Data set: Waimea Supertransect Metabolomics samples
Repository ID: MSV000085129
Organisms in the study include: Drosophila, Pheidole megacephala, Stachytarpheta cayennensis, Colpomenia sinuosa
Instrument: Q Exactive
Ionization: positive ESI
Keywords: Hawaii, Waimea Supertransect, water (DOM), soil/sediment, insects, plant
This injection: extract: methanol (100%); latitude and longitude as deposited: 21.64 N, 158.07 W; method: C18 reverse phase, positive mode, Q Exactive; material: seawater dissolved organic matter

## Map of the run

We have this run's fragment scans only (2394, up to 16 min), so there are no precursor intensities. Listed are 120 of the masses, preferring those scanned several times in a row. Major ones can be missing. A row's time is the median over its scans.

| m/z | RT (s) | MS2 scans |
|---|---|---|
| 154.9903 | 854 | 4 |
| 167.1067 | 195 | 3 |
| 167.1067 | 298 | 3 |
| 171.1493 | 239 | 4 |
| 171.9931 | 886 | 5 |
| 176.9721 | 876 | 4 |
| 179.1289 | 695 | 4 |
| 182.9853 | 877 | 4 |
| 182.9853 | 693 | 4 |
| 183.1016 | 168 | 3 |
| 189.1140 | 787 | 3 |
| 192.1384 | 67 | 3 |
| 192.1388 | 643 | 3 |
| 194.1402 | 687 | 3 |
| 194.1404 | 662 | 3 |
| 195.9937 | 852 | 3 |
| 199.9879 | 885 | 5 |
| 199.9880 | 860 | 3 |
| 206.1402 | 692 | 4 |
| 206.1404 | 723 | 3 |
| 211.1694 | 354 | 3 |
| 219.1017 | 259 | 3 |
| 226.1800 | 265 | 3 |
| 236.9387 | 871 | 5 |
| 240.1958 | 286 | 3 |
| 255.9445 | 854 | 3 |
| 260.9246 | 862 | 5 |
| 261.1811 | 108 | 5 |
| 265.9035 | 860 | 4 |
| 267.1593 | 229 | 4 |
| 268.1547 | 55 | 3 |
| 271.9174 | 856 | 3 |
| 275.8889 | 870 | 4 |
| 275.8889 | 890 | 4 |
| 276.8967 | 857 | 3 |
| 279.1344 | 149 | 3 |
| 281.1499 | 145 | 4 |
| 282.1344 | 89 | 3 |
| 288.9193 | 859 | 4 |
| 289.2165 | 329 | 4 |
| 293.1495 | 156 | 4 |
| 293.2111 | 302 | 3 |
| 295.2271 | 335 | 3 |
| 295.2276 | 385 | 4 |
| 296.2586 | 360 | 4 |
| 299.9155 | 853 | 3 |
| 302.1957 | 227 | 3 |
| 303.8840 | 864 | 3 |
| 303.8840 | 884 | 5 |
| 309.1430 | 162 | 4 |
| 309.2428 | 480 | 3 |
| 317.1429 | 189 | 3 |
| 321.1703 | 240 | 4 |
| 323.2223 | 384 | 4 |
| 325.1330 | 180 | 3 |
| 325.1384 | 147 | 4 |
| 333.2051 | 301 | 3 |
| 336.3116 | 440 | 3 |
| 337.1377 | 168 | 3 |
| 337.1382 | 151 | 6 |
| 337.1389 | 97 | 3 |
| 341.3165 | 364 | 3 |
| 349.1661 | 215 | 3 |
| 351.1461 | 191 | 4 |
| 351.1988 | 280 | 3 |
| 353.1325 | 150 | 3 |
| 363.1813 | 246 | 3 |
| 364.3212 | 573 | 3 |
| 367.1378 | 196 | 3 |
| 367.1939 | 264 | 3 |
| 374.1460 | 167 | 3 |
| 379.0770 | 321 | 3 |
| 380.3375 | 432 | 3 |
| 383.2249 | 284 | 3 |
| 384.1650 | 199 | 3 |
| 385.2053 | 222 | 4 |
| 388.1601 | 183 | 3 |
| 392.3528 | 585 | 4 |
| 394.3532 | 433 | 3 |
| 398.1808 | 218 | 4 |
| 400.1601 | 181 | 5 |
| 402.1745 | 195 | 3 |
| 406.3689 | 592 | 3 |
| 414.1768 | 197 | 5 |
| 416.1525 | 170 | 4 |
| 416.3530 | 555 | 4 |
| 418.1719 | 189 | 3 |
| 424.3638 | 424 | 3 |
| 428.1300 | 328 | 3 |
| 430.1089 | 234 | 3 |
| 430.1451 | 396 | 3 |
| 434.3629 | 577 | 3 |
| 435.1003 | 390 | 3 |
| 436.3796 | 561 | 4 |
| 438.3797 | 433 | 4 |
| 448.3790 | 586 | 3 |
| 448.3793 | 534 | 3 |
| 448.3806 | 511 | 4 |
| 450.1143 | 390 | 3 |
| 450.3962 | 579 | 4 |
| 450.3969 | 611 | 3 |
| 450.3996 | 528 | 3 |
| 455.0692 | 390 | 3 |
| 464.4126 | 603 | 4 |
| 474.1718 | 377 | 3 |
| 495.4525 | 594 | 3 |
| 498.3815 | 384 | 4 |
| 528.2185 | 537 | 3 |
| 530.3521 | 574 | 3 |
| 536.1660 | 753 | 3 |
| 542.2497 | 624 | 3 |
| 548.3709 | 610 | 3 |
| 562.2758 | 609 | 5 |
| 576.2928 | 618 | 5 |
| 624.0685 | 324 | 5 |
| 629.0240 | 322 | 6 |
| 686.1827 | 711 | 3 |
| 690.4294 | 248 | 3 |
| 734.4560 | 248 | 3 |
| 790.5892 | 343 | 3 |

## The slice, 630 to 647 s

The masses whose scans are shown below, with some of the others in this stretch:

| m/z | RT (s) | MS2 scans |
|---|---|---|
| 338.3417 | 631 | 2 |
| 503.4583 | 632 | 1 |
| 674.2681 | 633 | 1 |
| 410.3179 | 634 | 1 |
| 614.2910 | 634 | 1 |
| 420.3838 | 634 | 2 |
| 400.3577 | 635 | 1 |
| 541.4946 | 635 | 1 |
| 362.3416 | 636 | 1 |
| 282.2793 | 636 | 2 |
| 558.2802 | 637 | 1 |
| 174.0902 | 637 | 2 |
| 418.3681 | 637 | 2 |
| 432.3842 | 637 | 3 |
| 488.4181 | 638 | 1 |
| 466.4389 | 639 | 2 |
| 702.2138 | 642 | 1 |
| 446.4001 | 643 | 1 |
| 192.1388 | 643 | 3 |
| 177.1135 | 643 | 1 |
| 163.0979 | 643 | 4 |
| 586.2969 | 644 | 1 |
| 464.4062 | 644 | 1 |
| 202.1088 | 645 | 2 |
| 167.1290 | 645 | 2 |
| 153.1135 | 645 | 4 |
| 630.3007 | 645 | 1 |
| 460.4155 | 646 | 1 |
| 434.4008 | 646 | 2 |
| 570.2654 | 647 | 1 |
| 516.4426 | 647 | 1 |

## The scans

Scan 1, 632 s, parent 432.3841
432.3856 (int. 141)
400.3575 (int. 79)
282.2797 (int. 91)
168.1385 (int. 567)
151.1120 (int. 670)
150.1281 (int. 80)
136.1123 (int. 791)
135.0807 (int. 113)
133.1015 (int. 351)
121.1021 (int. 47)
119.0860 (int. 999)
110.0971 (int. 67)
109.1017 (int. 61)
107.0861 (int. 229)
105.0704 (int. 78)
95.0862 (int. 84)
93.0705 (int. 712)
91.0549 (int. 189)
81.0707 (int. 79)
The ion is C28H50NO2+. (p = 1.00).
Peak assignments:
81.0707 C6H9+
91.0549 C7H7+
93.0705 C7H9+
95.0862 C7H11+
105.0704 C8H9+
107.0861 C8H11+
109.1017 C8H13+
110.0971 C7H12N+
119.0860 C9H11+
121.1021 C9H13+
133.1015 C10H13+
135.0807 C9H11O+
136.1123 C9H14N+
150.1281 C10H16N+
151.1120 C10H15O+
168.1385 C10H18NO+
282.2797 C18H36NO+ loss of C10H14O
400.3575 C27H46NO+ loss of CH4O
432.3856 C28H50NO2+ precursor

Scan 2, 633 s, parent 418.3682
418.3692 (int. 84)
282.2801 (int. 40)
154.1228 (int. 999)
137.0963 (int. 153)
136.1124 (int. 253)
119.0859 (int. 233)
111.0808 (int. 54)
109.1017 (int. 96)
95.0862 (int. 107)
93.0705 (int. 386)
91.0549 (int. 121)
Tentative composition C27H48NO2+. (p = 0.60).
Peak assignments:
91.0549 C7H7+
93.0705 C7H9+
95.0862 C7H11+
109.1017 C8H13+
111.0808 C7H11O+
119.0859 C9H11+
136.1124 C9H14N+
137.0963 C9H13O+
154.1228 C9H16NO+
282.2801 C18H36NO+ loss of C9H12O
418.3692 C27H48NO2+ precursor

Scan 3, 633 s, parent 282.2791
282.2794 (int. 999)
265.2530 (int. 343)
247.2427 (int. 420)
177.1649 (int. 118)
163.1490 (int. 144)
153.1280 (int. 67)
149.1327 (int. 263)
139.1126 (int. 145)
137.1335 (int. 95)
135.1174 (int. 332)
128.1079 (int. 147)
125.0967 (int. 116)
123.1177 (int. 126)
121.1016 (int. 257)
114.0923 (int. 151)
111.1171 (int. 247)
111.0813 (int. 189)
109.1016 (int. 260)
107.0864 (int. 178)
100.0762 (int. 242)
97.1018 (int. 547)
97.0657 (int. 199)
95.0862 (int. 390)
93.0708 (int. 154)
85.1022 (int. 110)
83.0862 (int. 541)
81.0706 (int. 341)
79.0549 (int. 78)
The ion is C18H36NO+. (p = 1.00).
Peak assignments:
79.0549 C6H7+
81.0706 C6H9+
83.0862 C6H11+ loss of C12H25NO
85.1022 C6H13+ loss of C12H23NO
93.0708 C7H9+
95.0862 C7H11+ loss of C11H25NO
97.0657 C6H9O+ loss of C12H27N
97.1018 C7H13+ loss of C11H23NO
100.0762 C5H10NO+ loss of C13H26
107.0864 C8H11+
109.1016 C8H13+ loss of C10H23NO
111.0813 C7H11O+ loss of C11H25N
111.1171 C8H15+ loss of C10H21NO
114.0923 C6H12NO+ loss of C12H24
121.1016 C9H13+
123.1177 C9H15+ loss of C9H21NO
125.0967 C8H13O+ loss of C10H23N
128.1079 C7H14NO+ loss of C11H22
135.1174 C10H15+
137.1335 C10H17+ loss of C8H19NO
139.1126 C9H15O+ loss of C9H21N
149.1327 C11H17+
153.1280 C10H17O+ loss of C8H19N
247.2427 C18H31+ loss of H2O + NH3
265.2530 C18H33O+ loss of NH3
282.2794 C18H36NO+ precursor

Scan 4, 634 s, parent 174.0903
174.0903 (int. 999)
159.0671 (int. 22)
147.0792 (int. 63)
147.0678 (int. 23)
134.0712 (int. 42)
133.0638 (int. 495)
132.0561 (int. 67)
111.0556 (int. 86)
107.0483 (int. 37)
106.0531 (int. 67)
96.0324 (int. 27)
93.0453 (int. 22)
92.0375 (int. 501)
Neutral losses: HCN to 147.0792. Small ions: 134.0712 C7H8N3+, 132.0561 C7H6N3+. Formula: undetermined. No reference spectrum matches.

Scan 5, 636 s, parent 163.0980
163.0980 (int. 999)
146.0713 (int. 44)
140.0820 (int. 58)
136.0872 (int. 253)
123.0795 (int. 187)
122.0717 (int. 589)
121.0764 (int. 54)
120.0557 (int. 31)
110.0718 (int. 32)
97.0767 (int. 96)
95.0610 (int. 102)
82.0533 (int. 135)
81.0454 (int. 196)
The ion is C8H11N4+. (p = 1.00).
Peak assignments:
81.0454 C4H5N2+ loss of C4H6N2
95.0610 C5H7N2+ loss of C3H4N2
97.0767 C5H9N2+ loss of C3H2N2
110.0718 C5H8N3+ loss of C3H3N
120.0557 C6H6N3+ loss of C2H5N
121.0764 C7H9N2+ loss of CH2N2
122.0717 C6H8N3+ loss of C2H3N
123.0795 C6H9N3+•
136.0872 C7H10N3+ loss of HCN
146.0713 C8H8N3+ loss of NH3
163.0980 C8H11N4+ precursor

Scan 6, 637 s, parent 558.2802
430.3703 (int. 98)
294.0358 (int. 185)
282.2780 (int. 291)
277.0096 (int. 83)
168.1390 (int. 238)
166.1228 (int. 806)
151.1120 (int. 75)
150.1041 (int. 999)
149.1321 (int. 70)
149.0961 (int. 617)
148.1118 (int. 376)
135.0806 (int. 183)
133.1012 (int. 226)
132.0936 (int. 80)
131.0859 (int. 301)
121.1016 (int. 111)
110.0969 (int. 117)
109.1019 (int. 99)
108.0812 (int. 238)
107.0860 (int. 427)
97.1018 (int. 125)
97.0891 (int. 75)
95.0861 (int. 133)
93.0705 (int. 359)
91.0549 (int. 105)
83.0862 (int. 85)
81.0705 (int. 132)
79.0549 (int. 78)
Small ions: 168.1390 C10H18NO+, 133.1012 C10H13+, 131.0859 C10H11+, 121.1016 C9H13+, 110.0969 C7H12N+, 109.1019 C8H13+, 108.0812 C7H10N+, 107.0860 C8H11+, 97.1018 C7H13+, 95.0861 C7H11+, 93.0705 C7H9+, 91.0549 C7H7+, 83.0862 C6H11+, 81.0705 C6H9+, 79.0549 C6H7+. Formula: undetermined. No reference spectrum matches.

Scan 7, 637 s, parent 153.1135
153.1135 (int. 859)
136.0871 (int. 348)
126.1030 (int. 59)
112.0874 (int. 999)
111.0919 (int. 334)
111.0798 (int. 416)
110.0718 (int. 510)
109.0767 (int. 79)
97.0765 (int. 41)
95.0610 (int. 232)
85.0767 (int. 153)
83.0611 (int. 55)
The ion is C7H13N4+. (p = 1.00).
Peak assignments:
83.0611 C4H7N2+ loss of C3H6N2
85.0767 C4H9N2+ loss of C3H4N2
95.0610 C5H7N2+ loss of C2H6N2
97.0765 C5H9N2+ loss of C2H4N2
109.0767 C6H9N2+ loss of CH4N2
110.0718 C5H8N3+ loss of C2H5N
111.0919 C6H11N2+ loss of CH2N2
112.0874 C5H10N3+ loss of C2H3N
126.1030 C6H12N3+ loss of HCN
136.0871 C7H10N3+ loss of NH3
153.1135 C7H13N4+ precursor

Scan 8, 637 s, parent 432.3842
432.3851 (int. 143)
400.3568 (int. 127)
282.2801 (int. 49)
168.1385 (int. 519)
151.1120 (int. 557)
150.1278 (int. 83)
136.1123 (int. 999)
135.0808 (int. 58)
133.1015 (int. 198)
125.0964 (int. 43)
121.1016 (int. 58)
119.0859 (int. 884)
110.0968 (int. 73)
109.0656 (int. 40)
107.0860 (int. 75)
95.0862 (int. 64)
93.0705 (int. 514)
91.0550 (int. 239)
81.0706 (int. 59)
The ion is C28H50NO2+. (p = 1.00).
Peak assignments:
81.0706 C6H9+
91.0550 C7H7+
93.0705 C7H9+
95.0862 C7H11+
107.0860 C8H11+
109.0656 C7H9O+
110.0968 C7H12N+
119.0859 C9H11+
121.1016 C9H13+
125.0964 C8H13O+
133.1015 C10H13+
135.0808 C9H11O+
136.1123 C9H14N+
150.1278 C10H16N+
151.1120 C10H15O+
168.1385 C10H18NO+
282.2801 C18H36NO+ loss of C10H14O
432.3851 C28H50NO2+ precursor

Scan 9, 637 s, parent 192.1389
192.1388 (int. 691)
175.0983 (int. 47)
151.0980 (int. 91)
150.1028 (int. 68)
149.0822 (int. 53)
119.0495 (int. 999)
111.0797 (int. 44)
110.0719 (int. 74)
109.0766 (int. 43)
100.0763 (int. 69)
The ion is C12H18NO+. (p = 1.00). Class: Benzene and substituted derivatives.
Peak assignments:
100.0763 C5H10NO+ loss of C7H8
119.0495 C8H7O+ loss of C4H11N
192.1388 C12H18NO+ precursor

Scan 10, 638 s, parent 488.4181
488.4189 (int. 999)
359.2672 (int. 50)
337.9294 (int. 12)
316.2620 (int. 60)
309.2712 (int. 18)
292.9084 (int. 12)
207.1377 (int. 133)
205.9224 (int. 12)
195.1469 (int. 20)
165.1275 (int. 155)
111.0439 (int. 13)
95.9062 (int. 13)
Formula: undetermined. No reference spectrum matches.

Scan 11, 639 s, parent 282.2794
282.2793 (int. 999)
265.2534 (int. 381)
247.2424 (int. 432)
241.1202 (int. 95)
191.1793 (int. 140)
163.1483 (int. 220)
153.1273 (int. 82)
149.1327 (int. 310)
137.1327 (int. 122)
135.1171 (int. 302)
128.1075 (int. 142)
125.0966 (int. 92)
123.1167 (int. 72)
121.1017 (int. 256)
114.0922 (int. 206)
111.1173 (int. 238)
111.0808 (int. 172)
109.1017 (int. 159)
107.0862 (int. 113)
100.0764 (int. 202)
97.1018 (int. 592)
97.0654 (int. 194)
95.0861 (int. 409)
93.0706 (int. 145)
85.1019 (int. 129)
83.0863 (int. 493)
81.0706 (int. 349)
The ion is C18H36NO+. (p = 1.00). Class: Fatty Acyls.
Peak assignments:
81.0706 C6H9+
83.0863 C6H11+ loss of C12H25NO
85.1019 C6H13+ loss of C12H23NO
93.0706 C7H9+
95.0861 C7H11+ loss of C11H25NO
97.0654 C6H9O+ loss of C12H27N
97.1018 C7H13+ loss of C11H23NO
100.0764 C5H10NO+ loss of C13H26
107.0862 C8H11+
109.1017 C8H13+ loss of C10H23NO
111.0808 C7H11O+ loss of C11H25N
111.1173 C8H15+ loss of C10H21NO
114.0922 C6H12NO+ loss of C12H24
121.1017 C9H13+
123.1167 C9H15+ loss of C9H21NO
125.0966 C8H13O+ loss of C10H23N
128.1075 C7H14NO+ loss of C11H22
135.1171 C10H15+
137.1327 C10H17+ loss of C8H19NO
149.1327 C11H17+
153.1273 C10H17O+ loss of C8H19N
247.2424 C18H31+ loss of H2O + NH3
265.2534 C18H33O+ loss of NH3
282.2793 C18H36NO+ precursor

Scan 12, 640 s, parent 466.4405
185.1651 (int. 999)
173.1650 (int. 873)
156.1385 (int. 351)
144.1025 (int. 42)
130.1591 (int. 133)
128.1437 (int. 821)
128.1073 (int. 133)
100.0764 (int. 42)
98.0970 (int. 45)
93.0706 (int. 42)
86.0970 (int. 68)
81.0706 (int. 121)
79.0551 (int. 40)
Small ions: 130.1591 C8H20N+, 128.1437 C8H18N+, 128.1073 C7H14NO+, 86.0970 C5H12N+, 81.0706 C6H9+. Formula: undetermined. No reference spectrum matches.

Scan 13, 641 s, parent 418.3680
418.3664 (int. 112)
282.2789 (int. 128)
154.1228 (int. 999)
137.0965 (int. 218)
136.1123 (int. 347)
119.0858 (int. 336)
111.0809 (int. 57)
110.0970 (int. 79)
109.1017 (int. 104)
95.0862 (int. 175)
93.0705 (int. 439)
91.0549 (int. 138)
Tentative composition C27H48NO2+. (p = 0.60).
Peak assignments:
91.0549 C7H7+
93.0705 C7H9+
95.0862 C7H11+
109.1017 C8H13+
110.0970 C7H12N+
111.0809 C7H11O+
119.0858 C9H11+
136.1123 C9H14N+
137.0965 C9H13O+
154.1228 C9H16NO+
418.3664 C27H48NO2+ precursor

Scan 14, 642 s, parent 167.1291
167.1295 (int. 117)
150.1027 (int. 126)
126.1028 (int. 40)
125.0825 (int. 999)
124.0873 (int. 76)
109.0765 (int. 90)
Likely formula C8H14N4 ([M+H]+, ion C8H15N4+). (p = 0.89).
Peak assignments:
109.0765 C6H9N2+ loss of C2H6N2
124.0873 C6H10N3+ loss of C2H5N
125.0825 C5H9N4+ loss of C3H6
126.1028 C6H12N3+ loss of C2H3N
150.1027 C8H12N3+ loss of NH3
167.1295 C8H15N4+ precursor

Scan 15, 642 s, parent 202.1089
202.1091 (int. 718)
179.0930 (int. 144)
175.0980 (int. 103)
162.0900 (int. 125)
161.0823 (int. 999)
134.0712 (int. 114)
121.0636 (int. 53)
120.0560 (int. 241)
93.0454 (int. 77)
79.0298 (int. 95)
The ion is C10H12N5+. (p = 0.99).
Peak assignments:
79.0298 C4H3N2+ loss of C6H9N3
93.0454 C5H5N2+ loss of C5H7N3
120.0560 C6H6N3+ loss of C4H6N2
134.0712 C7H8N3+ loss of C3H4N2
161.0823 C8H9N4+ loss of C2H3N
162.0900 C8H10N4+•
175.0980 C9H11N4+ loss of HCN
202.1091 C10H12N5+ precursor

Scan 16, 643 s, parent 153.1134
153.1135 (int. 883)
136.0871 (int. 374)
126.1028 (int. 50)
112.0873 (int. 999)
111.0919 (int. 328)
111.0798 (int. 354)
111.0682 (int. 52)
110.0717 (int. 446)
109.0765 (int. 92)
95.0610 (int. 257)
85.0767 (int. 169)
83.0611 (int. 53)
The ion is C7H13N4+. (p = 1.00).
Peak assignments:
83.0611 C4H7N2+ loss of C3H6N2
85.0767 C4H9N2+ loss of C3H4N2
95.0610 C5H7N2+ loss of C2H6N2
109.0765 C6H9N2+ loss of CH4N2
110.0717 C5H8N3+ loss of C2H5N
111.0919 C6H11N2+ loss of CH2N2
112.0873 C5H10N3+ loss of C2H3N
126.1028 C6H12N3+ loss of HCN
136.0871 C7H10N3+ loss of NH3
153.1135 C7H13N4+ precursor

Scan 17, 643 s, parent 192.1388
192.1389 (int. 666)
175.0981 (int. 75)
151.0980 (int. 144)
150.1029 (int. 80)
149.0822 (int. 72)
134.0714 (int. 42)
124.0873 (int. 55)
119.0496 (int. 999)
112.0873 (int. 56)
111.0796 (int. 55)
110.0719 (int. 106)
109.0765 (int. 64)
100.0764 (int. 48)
The ion is C12H18NO+. (p = 1.00). Class: Benzene and substituted derivatives.
Peak assignments:
100.0764 C5H10NO+ loss of C7H8
119.0496 C8H7O+ loss of C4H11N
192.1389 C12H18NO+ precursor

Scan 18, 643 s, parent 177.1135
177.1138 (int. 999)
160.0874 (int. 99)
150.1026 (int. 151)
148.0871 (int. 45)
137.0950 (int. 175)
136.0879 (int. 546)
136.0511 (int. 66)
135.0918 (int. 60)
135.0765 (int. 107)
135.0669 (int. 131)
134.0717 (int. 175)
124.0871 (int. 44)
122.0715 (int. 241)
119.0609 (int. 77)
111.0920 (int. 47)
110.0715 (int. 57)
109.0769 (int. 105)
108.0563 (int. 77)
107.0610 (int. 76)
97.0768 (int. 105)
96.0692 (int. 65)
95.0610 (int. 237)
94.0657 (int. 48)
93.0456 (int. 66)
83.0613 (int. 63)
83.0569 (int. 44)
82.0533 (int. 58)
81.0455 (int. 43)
The ion is C9H13N4+. (p = 1.00).
Peak assignments:
81.0455 C4H5N2+ loss of C5H8N2
83.0613 C4H7N2+ loss of C5H6N2
93.0456 C5H5N2+ loss of C4H8N2
94.0657 C6H8N+ loss of C3H5N3
95.0610 C5H7N2+ loss of C4H6N2
97.0768 C5H9N2+ loss of C4H4N2
107.0610 C6H7N2+ loss of C3H6N2
108.0563 C5H6N3+ loss of C4H7N
109.0769 C6H9N2+ loss of C3H4N2
110.0715 C5H8N3+ loss of C4H5N
111.0920 C6H11N2+ loss of C3H2N2
119.0609 C7H7N2+ loss of C2H6N2
122.0715 C6H8N3+ loss of C3H5N
124.0871 C6H10N3+ loss of C3H3N
134.0717 C7H8N3+ loss of C2H5N
135.0669 C6H7N4+ loss of C3H6
135.0918 C8H11N2+ loss of CH2N2
136.0879 C7H10N3+ loss of C2H3N
137.0950 C7H11N3+•
148.0871 C8H10N3+ loss of CH3N
150.1026 C8H12N3+ loss of HCN
160.0874 C9H10N3+ loss of NH3
177.1138 C9H13N4+ precursor

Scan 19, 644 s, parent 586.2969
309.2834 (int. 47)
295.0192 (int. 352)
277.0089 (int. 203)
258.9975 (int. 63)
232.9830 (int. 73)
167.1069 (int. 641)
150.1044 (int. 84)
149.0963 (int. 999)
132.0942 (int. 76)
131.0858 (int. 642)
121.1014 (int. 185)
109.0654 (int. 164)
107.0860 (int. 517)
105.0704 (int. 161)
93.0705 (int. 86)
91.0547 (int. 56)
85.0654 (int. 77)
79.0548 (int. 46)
Small ions: 131.0858 C10H11+, 121.1014 C9H13+, 109.0654 C7H9O+, 107.0860 C8H11+, 105.0704 C8H9+, 93.0705 C7H9+, 91.0547 C7H7+, 85.0654 C5H9O+. Formula: undetermined. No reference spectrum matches.

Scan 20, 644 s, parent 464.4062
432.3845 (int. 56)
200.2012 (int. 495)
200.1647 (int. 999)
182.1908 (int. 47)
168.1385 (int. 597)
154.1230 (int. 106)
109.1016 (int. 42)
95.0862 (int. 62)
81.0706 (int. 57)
Small ions: 95.0862 C7H11+, 81.0706 C6H9+. Formula: undetermined. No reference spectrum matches.

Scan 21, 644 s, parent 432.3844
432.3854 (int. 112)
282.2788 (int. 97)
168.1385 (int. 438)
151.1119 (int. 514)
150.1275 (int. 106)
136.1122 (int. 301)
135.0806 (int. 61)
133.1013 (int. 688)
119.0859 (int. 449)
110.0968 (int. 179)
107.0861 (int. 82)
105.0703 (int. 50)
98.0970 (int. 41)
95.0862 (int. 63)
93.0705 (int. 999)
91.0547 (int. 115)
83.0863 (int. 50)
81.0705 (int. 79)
The ion is C28H50NO2+. (p = 1.00).
Peak assignments:
81.0705 C6H9+
83.0863 C6H11+
91.0547 C7H7+
93.0705 C7H9+
95.0862 C7H11+
98.0970 C6H12N+
105.0703 C8H9+
107.0861 C8H11+
110.0968 C7H12N+
119.0859 C9H11+
133.1013 C10H13+
135.0806 C9H11O+
136.1122 C9H14N+
150.1275 C10H16N+
151.1119 C10H15O+
168.1385 C10H18NO+
432.3854 C28H50NO2+ precursor

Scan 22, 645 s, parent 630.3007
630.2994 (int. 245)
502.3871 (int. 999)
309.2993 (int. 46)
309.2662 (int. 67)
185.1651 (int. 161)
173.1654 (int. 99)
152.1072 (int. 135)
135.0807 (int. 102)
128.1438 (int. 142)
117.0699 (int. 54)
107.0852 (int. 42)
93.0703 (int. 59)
Small ions: 173.1654 C9H21N2O+, 135.0807 C9H11O+, 128.1438 C8H18N+, 117.0699 C9H9+, 93.0703 C7H9+. Formula: undetermined. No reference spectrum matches.

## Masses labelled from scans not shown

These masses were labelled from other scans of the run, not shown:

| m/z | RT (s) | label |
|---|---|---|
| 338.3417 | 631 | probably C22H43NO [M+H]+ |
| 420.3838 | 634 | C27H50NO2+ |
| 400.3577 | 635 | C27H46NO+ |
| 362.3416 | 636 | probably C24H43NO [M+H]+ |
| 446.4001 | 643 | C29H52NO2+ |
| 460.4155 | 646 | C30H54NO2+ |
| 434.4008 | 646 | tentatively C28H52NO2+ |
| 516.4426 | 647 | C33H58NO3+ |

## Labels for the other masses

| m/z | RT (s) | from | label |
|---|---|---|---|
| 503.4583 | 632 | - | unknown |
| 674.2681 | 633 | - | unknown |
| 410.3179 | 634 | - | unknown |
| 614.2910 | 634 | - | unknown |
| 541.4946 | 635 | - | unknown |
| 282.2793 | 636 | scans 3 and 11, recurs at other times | C18H36NO+ (perhaps background, or a peak's tail) |
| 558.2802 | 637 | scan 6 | unknown |
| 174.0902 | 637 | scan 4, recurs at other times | unknown (perhaps background, or a peak's tail) |
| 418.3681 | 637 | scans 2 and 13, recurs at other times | tentatively C27H48NO2+ (perhaps background, or a peak's tail) |
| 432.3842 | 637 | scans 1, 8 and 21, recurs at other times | C28H50NO2+ (perhaps background, or a peak's tail) |
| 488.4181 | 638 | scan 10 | unknown |
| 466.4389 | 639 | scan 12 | unknown |
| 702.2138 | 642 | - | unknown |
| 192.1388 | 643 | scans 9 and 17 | C12H18NO+ |
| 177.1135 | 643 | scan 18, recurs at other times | C9H13N4+ (perhaps background, or a peak's tail) |
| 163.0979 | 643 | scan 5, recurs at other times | C8H11N4+ (perhaps background, or a peak's tail) |
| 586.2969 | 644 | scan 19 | unknown |
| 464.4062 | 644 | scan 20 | unknown |
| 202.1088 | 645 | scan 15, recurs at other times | C10H12N5+ (perhaps background, or a peak's tail) |
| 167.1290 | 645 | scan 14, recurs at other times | probably C8H14N4 [M+H]+ (perhaps background, or a peak's tail) |
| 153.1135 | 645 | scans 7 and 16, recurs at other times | C7H13N4+ (perhaps background, or a peak's tail) |
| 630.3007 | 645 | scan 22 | unknown |
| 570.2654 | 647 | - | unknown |